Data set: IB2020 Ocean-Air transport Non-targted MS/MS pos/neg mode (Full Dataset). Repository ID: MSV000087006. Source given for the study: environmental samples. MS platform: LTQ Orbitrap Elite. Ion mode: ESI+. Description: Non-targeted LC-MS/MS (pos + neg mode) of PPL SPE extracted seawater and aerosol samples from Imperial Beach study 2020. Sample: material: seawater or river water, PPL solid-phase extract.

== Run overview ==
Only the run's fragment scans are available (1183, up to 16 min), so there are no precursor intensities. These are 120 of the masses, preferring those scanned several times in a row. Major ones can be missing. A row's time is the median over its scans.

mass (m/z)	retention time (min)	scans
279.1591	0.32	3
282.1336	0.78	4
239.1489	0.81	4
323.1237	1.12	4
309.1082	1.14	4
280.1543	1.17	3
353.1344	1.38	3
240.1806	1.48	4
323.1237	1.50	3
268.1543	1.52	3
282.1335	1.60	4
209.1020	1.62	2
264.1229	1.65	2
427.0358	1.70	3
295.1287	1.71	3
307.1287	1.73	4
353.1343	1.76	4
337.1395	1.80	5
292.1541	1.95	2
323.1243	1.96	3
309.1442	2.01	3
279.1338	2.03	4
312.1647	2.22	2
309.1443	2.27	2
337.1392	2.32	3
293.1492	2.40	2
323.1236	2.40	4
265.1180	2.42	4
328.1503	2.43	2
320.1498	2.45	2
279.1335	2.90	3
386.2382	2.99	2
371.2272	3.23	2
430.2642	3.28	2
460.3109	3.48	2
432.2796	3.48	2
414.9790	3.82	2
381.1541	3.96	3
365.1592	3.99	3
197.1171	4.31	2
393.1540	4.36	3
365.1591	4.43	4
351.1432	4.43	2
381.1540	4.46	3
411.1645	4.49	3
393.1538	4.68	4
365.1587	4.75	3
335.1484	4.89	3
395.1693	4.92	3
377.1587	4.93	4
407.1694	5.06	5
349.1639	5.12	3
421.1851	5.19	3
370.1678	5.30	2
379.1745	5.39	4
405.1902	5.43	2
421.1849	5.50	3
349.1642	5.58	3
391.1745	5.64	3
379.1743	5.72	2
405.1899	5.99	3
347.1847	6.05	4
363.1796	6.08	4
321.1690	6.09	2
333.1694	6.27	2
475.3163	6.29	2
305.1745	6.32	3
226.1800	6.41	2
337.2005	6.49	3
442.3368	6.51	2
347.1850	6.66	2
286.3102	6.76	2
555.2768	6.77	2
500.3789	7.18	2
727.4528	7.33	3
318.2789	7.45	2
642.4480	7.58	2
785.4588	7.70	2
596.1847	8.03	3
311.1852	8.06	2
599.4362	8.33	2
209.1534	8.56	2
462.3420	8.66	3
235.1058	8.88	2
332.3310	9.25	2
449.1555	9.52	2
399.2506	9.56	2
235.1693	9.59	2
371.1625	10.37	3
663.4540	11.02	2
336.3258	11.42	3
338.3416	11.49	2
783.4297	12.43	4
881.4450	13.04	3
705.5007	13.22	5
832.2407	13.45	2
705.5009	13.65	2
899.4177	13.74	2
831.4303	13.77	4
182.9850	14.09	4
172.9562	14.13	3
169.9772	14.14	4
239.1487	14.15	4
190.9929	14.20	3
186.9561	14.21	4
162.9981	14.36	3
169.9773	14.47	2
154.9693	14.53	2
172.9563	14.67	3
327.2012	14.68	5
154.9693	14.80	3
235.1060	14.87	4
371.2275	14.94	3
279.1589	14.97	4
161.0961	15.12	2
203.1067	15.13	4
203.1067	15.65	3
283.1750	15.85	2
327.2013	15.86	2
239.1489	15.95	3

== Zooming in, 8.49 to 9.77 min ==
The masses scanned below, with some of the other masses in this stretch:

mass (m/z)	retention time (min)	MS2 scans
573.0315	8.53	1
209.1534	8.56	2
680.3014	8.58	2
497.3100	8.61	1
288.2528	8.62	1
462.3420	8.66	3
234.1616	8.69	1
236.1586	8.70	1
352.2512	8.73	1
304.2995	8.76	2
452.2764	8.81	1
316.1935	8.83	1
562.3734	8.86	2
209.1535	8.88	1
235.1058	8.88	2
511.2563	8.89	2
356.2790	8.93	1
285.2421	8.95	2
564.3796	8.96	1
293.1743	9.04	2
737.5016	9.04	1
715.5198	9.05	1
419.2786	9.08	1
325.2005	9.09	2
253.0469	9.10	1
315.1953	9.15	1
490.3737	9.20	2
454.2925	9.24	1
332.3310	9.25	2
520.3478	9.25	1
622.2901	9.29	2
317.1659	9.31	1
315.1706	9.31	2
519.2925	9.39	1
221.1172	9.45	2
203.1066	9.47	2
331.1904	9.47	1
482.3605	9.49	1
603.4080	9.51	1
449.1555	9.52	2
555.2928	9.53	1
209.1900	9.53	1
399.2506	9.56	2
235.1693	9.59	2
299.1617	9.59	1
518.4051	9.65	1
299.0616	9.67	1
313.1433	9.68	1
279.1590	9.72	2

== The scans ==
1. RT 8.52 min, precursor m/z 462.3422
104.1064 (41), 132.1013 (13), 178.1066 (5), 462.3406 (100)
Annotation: Ion formula C24H48NO7+; adduct and structure open. (p = 0.90).
Fragment ions: 104.1064 C5H14NO+; 132.1013 C6H14NO2+; 178.1066 C7H16NO4+; 462.3406 C24H48NO7+ (precursor)

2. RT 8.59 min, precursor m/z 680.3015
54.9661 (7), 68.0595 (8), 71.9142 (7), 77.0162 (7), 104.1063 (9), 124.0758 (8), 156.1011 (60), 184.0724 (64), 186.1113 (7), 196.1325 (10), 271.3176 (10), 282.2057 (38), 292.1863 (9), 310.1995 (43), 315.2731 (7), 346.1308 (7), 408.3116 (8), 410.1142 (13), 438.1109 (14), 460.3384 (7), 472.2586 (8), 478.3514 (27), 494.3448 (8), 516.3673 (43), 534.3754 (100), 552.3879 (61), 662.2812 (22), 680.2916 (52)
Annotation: Fragments with one fitting formula: 156.1011 C8H14NO2+, 104.1063 C5H14NO+.

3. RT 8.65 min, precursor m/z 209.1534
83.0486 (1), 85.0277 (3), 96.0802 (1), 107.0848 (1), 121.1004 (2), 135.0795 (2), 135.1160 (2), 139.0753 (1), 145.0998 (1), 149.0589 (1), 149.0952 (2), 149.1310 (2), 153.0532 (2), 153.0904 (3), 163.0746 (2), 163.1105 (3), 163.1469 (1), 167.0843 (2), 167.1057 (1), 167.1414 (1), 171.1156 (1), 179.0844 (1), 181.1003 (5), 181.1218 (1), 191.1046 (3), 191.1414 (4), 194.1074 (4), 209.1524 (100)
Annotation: Likely formula C13H20O2 ([M+H]+, ion C13H21O2+). (p = 0.81).
Fragment ions: 83.0486 C5H7O+; 85.0277 C4H5O2+; 107.0848 C8H11+; 121.1004 C9H13+; 135.0795 C9H11O+; 135.1160 C10H15+; 139.0753 C8H11O2+; 145.0998 C11H13+; 149.0952 C10H13O+; 149.1310 C11H17+; 153.0904 C9H13O2+; 163.1105 C11H15O+; 163.1469 C12H19+; 167.1057 C10H15O2+; 167.1414 C11H19O+; 181.1218 C11H17O2+; 191.1414 C13H19O+; 209.1524 C13H21O2+ (precursor)

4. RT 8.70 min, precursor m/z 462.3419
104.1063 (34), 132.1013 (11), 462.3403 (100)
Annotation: [M+H]+ of C24H47NO7; a weak lead is LDGCC 14:0, CCCCCCCCCCCCCC(=O)OCC(O)COC(OCC[N+](C)(C)C)C(=O)[O-] or something close to it. (p = 0.63).
Fragment ions: 104.1063 C5H14NO+; 132.1013 C6H14NO2+; 462.3403 C24H48NO7+ (precursor)

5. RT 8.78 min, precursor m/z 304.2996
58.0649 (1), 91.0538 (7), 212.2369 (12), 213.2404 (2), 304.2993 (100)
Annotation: [M]+ of C21H38N: Benzododecinium, CCCCCCCCCCCC[N+](C)(C)Cc1ccccc1, or an isomer much like it. (p = 0.97). Likely class: Benzene and substituted derivatives.
Fragment ions: 58.0649 C3H8N+; 91.0538 C7H7+; 212.2369 C14H30N+; 304.2993 C21H38N+ (precursor)

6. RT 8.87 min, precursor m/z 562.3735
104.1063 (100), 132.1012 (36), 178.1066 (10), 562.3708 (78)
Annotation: [M+H]+ of C32H51NO7; a weak lead is LDGCC 22:6, CCC=CCC=CCC=CCC=CCC=CCC=CCCC(=O)OCC(O)COC(OCC[N+](C)(C)C)C(=O)[O-] or something close to it. (p = 0.66).
Fragment ions: 104.1063 C5H14NO+; 132.1012 C6H14NO2+; 178.1066 C7H16NO4+; 562.3708 C32H52NO7+ (precursor)

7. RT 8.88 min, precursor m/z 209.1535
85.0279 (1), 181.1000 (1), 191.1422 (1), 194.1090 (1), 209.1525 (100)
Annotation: Ion formula C13H21O2+; adduct and structure open. (p = 0.98).
Fragment ions: 85.0279 C4H5O2+; 191.1422 C13H19O+; 209.1525 C13H21O2+ (precursor)
Structure candidates for C13H20O2 [M+H]+, most likely first: 1-(2,6,6-trimethylcyclohex-2-en-1-yl)butane-1,3-dione, CC(=O)CC(=O)C1C(C)=CCCC1(C)C, p=0.11; 1-(2,6,6-trimethylcyclohex-3-en-1-yl)butane-1,3-dione, CC(=O)CC(=O)C1C(C)C=CCC1(C)C, p=0.06; 2,8-bis(ethenyl)-1,7-dioxaspiro[5.5]undecane, C=CC1CCCC2(CCCC(C=C)O2)O1, p=0.05; other, p=0.78

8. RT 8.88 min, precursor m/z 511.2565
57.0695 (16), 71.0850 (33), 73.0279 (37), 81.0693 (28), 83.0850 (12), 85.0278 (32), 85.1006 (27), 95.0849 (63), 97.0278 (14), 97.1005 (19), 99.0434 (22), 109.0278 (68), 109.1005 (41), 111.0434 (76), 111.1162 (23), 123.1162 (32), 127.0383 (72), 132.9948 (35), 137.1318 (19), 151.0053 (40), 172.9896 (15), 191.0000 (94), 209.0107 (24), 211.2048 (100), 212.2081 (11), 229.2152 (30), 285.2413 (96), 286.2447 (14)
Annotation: Tentatively the lipid SQMG 14:0 (C23H44O11S, [M+H-H2O]+). (p = 0.51).
Fragment ions: 57.0695 C4H9+; 71.0850 C5H11+; 73.0279 C3H5O2+; 81.0693 C6H9+; 83.0850 C6H11+; 85.0278 C4H5O2+; 85.1006 C6H13+; 95.0849 C7H11+; 97.0278 C5H5O2+; 97.1005 C7H13+; 99.0434 C5H7O2+; 109.0278 C6H5O2+; 109.1005 C8H13+; 111.0434 C6H7O2+; 111.1162 C8H15+; 123.1162 C9H15+; 127.0383 C6H7O3+; 132.9948 C4H5O3S+; 137.1318 C10H17+; 151.0053 C4H7O4S+; 172.9896 C6H5O4S+; 191.0000 C6H7O5S+; 209.0107 C6H9O6S+; 211.2048 C14H27O+; 229.2152 C14H29O2+; 285.2413 C17H33O3+

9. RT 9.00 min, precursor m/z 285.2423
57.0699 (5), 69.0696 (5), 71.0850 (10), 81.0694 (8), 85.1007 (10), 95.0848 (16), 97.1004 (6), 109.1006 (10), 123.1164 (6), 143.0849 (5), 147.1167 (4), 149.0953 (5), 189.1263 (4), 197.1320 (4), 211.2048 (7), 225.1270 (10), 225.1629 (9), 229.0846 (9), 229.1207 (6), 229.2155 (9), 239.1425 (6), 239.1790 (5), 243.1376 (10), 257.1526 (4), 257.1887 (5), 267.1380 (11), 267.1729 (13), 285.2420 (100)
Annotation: Ion formula C17H33O3+; adduct and structure open.

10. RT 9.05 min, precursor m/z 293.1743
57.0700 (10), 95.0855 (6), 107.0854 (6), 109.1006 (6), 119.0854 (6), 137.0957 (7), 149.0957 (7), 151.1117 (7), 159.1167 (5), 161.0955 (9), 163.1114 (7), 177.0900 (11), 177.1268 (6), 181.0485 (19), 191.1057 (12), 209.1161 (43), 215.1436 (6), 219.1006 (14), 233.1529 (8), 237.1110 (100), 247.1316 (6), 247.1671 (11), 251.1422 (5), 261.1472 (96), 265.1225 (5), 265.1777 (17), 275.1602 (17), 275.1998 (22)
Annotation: Ion formula C17H25O4+; adduct and structure open. (p = 0.99).
Fragment ions: 57.0700 C4H9+; 95.0855 C7H11+; 107.0854 C8H11+; 109.1006 C8H13+; 119.0854 C9H11+; 137.0957 C9H13O+; 149.0957 C10H13O+; 151.1117 C10H15O+; 159.1167 C12H15+; 161.0955 C11H13O+; 163.1114 C11H15O+; 177.0900 C11H13O2+; 177.1268 C12H17O+; 181.0485 C9H9O4+; 191.1057 C12H15O2+; 209.1161 C12H17O3+; 219.1006 C13H15O3+; 233.1529 C15H21O2+; 237.1110 C13H17O4+; 247.1316 C15H19O3+; 247.1671 C16H23O2+; 261.1472 C16H21O3+; 265.1777 C16H25O3+

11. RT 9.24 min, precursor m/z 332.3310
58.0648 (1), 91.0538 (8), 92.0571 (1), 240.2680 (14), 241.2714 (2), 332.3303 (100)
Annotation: [M]+ of C23H42N: Benzyl-dimethyl-tetradecylammonium, CCCCCCCCCCCCCC[N+](C)(C)Cc1ccccc1, or an isomer much like it. (p = 0.96).
Fragment ions: 58.0648 C3H8N+; 91.0538 C7H7+; 240.2680 C16H34N+; 332.3303 C23H42N+ (precursor)

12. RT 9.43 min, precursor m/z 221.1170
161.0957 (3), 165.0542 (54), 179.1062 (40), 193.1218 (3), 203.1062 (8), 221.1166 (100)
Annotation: Ion formula C13H17O3+; adduct and structure open. (p = 1.00).
Fragment ions: 161.0957 C11H13O+; 165.0542 C9H9O3+; 179.1062 C11H15O2+; 193.1218 C12H17O2+; 203.1062 C13H15O2+; 221.1166 C13H17O3+ (precursor)

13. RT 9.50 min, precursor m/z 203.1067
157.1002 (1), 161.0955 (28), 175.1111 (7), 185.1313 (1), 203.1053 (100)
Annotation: Ion formula C13H15O2+; adduct and structure open. (p = 1.00).
Fragment ions: 157.1002 C12H13+; 161.0955 C11H13O+; 175.1111 C12H15O+; 203.1053 C13H15O2+ (precursor)

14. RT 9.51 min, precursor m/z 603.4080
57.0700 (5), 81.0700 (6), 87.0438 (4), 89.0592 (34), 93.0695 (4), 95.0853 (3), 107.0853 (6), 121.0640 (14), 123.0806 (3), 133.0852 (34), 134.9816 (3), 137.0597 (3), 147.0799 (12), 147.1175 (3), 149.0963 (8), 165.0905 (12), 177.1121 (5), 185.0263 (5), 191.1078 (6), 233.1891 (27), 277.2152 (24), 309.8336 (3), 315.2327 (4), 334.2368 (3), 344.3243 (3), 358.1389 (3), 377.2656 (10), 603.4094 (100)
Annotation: Tentatively Igepal CA, CC(C)(C)CC(C)(C)c1ccc(OCCOCCOCCOCCOCCOCCOCCOCCOCCO)cc1 (C32H58O10, [M+H]+). (p = 0.53). Likely class: Benzene and substituted derivatives.
Fragment ions: 57.0700 C4H9+; 81.0700 C6H9+; 87.0438 C4H7O2+; 89.0592 C4H9O2+; 93.0695 C7H9+; 95.0853 C7H11+; 107.0853 C8H11+; 121.0640 C8H9O+; 123.0806 C8H11O+; 133.0852 C6H13O3+; 137.0597 C8H9O2+; 147.0799 C10H11O+; 149.0963 C10H13O+; 165.0905 C10H13O2+; 177.1121 C8H17O4+; 233.1891 C16H25O+; 277.2152 C18H29O2+; 603.4094 C32H59O10+ (precursor)
Structure candidates for C32H58O10 [M+H]+, most likely first: Igepal CA, CC(C)(C)CC(C)(C)c1ccc(OCCOCCOCCOCCOCCOCCOCCOCCOCCO)cc1, p=0.53; other, p=0.47

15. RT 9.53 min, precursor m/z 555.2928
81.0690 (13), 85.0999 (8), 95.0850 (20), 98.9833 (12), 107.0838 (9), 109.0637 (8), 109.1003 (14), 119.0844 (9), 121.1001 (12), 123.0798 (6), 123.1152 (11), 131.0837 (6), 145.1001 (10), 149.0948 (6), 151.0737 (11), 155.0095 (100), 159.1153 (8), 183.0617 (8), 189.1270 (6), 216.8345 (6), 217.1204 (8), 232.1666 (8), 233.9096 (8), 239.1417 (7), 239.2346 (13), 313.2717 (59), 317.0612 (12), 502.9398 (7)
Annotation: Tentative composition C30H44NaO8+. (p = 0.57).
Fragment ions: 81.0690 C6H9+; 85.0999 C6H13+; 95.0850 C7H11+; 109.0637 C7H9O+; 109.1003 C8H13+; 119.0844 C9H11+; 121.1001 C9H13+; 123.0798 C8H11O+; 145.1001 C11H13+; 149.0948 C10H13O+; 151.0737 C9H11O2+; 159.1153 C12H15+; 183.0617 C7H12NaO4+; 189.1270 C13H17O+; 217.1204 C14H17O2+; 239.1417 C17H19O+; 313.2717 C19H37O3+; 317.0612 C14H14NaO7+

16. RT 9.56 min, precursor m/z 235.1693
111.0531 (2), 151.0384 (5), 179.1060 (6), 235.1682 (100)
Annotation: Tentative composition C15H23O2+.

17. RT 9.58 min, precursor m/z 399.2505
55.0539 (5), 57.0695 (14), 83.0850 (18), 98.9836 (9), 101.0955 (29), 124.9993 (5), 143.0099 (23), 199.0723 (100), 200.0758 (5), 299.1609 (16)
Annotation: [M+H]+, C18H39O7P, CCCCOCCOP(=O)(OCCOCCCC)OCCOCCCC, Tri(butoxyethyl)phosphate [level 2].
Fragment ions: 57.0695 C4H9+; 83.0850 C6H11+; 98.9836 H4O4P+; 101.0955 C6H13O+; 124.9993 C2H6O4P+; 143.0099 C2H8O5P+; 199.0723 C6H16O5P+; 299.1609 C12H28O6P+

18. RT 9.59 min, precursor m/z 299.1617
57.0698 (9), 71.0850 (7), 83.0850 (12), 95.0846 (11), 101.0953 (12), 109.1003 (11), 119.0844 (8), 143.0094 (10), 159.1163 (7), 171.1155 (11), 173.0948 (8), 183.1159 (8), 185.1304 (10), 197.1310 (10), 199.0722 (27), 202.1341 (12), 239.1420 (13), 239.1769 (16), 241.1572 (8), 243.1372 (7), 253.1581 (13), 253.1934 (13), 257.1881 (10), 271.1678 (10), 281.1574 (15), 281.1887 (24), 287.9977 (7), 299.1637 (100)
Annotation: Ion formula C12H28O6P+; adduct and structure open. This scan alone may not settle the call.

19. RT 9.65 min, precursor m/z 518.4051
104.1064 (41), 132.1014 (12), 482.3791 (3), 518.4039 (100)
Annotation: [M+H]+ of C28H55NO7; a weak lead is LDGCC 18:0, CCCCCCCCCCCCCCCCCC(=O)OCC(O)COC(OCC[N+](C)(C)C)C(=O)[O-] or something close to it. (p = 0.59).
Fragment ions: 104.1064 C5H14NO+; 132.1014 C6H14NO2+; 518.4039 C28H56NO7+ (precursor)

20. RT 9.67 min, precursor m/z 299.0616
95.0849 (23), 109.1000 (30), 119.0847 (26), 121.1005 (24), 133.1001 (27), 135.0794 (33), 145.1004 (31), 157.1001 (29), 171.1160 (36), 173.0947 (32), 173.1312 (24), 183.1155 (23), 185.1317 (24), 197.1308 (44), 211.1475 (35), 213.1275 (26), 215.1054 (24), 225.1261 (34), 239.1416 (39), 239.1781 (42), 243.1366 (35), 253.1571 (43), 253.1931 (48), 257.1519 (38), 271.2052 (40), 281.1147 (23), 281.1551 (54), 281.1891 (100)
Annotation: Fragments with one fitting formula: 135.0794 C9H11O+, 119.0847 C9H11+, 95.0849 C7H11+.

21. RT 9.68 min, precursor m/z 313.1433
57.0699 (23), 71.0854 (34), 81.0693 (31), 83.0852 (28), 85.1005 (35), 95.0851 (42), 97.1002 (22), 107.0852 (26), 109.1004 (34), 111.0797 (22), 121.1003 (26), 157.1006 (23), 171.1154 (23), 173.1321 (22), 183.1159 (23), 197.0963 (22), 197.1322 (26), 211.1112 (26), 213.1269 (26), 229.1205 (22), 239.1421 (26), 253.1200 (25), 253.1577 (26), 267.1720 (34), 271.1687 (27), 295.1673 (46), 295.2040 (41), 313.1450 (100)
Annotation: Tentative composition C19H21O4+. (p = 0.81).
Fragment ions: 57.0699 C4H9+; 71.0854 C5H11+; 81.0693 C6H9+; 83.0852 C6H11+; 85.1005 C6H13+; 95.0851 C7H11+; 97.1002 C7H13+; 107.0852 C8H11+; 109.1004 C8H13+; 111.0797 C7H11O+; 121.1003 C9H13+; 157.1006 C12H13+; 171.1154 C13H15+; 173.1321 C13H17+; 183.1159 C14H15+; 197.1322 C15H17+; 211.1112 C15H15O+; 213.1269 C15H17O+; 229.1205 C15H17O2+; 239.1421 C17H19O+; 313.1450 C19H21O4+ (precursor)

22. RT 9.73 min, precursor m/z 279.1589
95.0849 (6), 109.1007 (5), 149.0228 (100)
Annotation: Likely formula C16H22O4 ([M+H]+, ion C16H23O4+). (p = 0.96).
Fragment ions: 95.0849 C7H11+; 109.1007 C8H13+; 149.0228 C8H5O3+

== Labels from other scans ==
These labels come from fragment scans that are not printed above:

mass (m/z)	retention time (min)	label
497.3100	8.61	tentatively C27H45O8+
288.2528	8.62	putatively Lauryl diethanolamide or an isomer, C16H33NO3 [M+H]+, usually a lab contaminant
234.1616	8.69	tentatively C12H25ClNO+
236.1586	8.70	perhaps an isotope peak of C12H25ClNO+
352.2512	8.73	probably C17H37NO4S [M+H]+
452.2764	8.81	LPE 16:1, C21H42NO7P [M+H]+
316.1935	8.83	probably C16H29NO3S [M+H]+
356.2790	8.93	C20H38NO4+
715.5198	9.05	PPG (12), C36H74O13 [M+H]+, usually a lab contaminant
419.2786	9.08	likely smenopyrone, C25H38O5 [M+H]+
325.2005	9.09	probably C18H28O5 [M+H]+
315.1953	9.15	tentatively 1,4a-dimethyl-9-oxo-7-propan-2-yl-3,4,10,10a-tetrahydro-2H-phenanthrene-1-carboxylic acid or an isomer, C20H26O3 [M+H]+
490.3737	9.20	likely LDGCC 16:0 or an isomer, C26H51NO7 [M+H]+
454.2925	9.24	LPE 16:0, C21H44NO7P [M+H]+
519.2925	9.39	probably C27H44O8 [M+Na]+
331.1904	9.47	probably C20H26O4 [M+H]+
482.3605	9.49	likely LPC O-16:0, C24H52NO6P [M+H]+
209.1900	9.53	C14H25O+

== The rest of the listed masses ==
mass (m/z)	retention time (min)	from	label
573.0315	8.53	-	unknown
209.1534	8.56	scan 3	probably C13H20O2 [M+H]+
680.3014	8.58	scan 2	unknown
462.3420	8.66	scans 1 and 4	tentatively LDGCC 14:0 or an isomer, C24H47NO7 [M+H]+
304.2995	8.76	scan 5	Benzododecinium or an isomer, C21H38N [M]+, usually a lab contaminant
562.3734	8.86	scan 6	tentatively LDGCC 22:6 or an isomer, C32H51NO7 [M+H]+
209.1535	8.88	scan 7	C13H21O2+
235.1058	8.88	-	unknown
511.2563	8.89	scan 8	tentatively SQMG 14:0, C23H44O11S [M+H-H2O]+
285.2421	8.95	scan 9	probably C17H33O3+
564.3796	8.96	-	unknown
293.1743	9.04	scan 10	C17H25O4+
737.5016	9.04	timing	probably [M+Na]+ of the molecule that gives 715.5198 (PPG (12)), usually a lab contaminant
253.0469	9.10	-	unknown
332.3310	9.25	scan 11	Benzyl-dimethyl-tetradecylammonium or an isomer, C23H42N [M]+, usually a lab contaminant
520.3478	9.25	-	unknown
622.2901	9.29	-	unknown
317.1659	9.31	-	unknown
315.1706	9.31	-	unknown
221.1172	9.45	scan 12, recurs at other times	C13H17O3+ (perhaps background, or a peak's tail)
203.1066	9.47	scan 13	C13H15O2+
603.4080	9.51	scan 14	tentatively Igepal CA, C32H58O10 [M+H]+, usually a lab contaminant
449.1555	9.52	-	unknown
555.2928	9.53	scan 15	tentatively C30H44NaO8+
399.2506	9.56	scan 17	putatively Tri(butoxyethyl)phosphate, C18H39O7P [M+H]+, usually a lab contaminant
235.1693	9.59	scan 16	tentatively C15H23O2+
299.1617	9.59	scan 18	probably C12H28O6P+
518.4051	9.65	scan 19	tentatively LDGCC 18:0 or an isomer, C28H55NO7 [M+H]+
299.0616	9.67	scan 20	unknown
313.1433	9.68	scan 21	tentatively C19H21O4+
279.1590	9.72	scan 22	probably C16H22O4 [M+H]+

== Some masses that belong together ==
- At 9.05 min, 2 masses probably come from one molecule, PPG (12) (C36H74O13), usually a lab contaminant: 715.5198 [M+H]+ and 737.5016 [M+Na]+.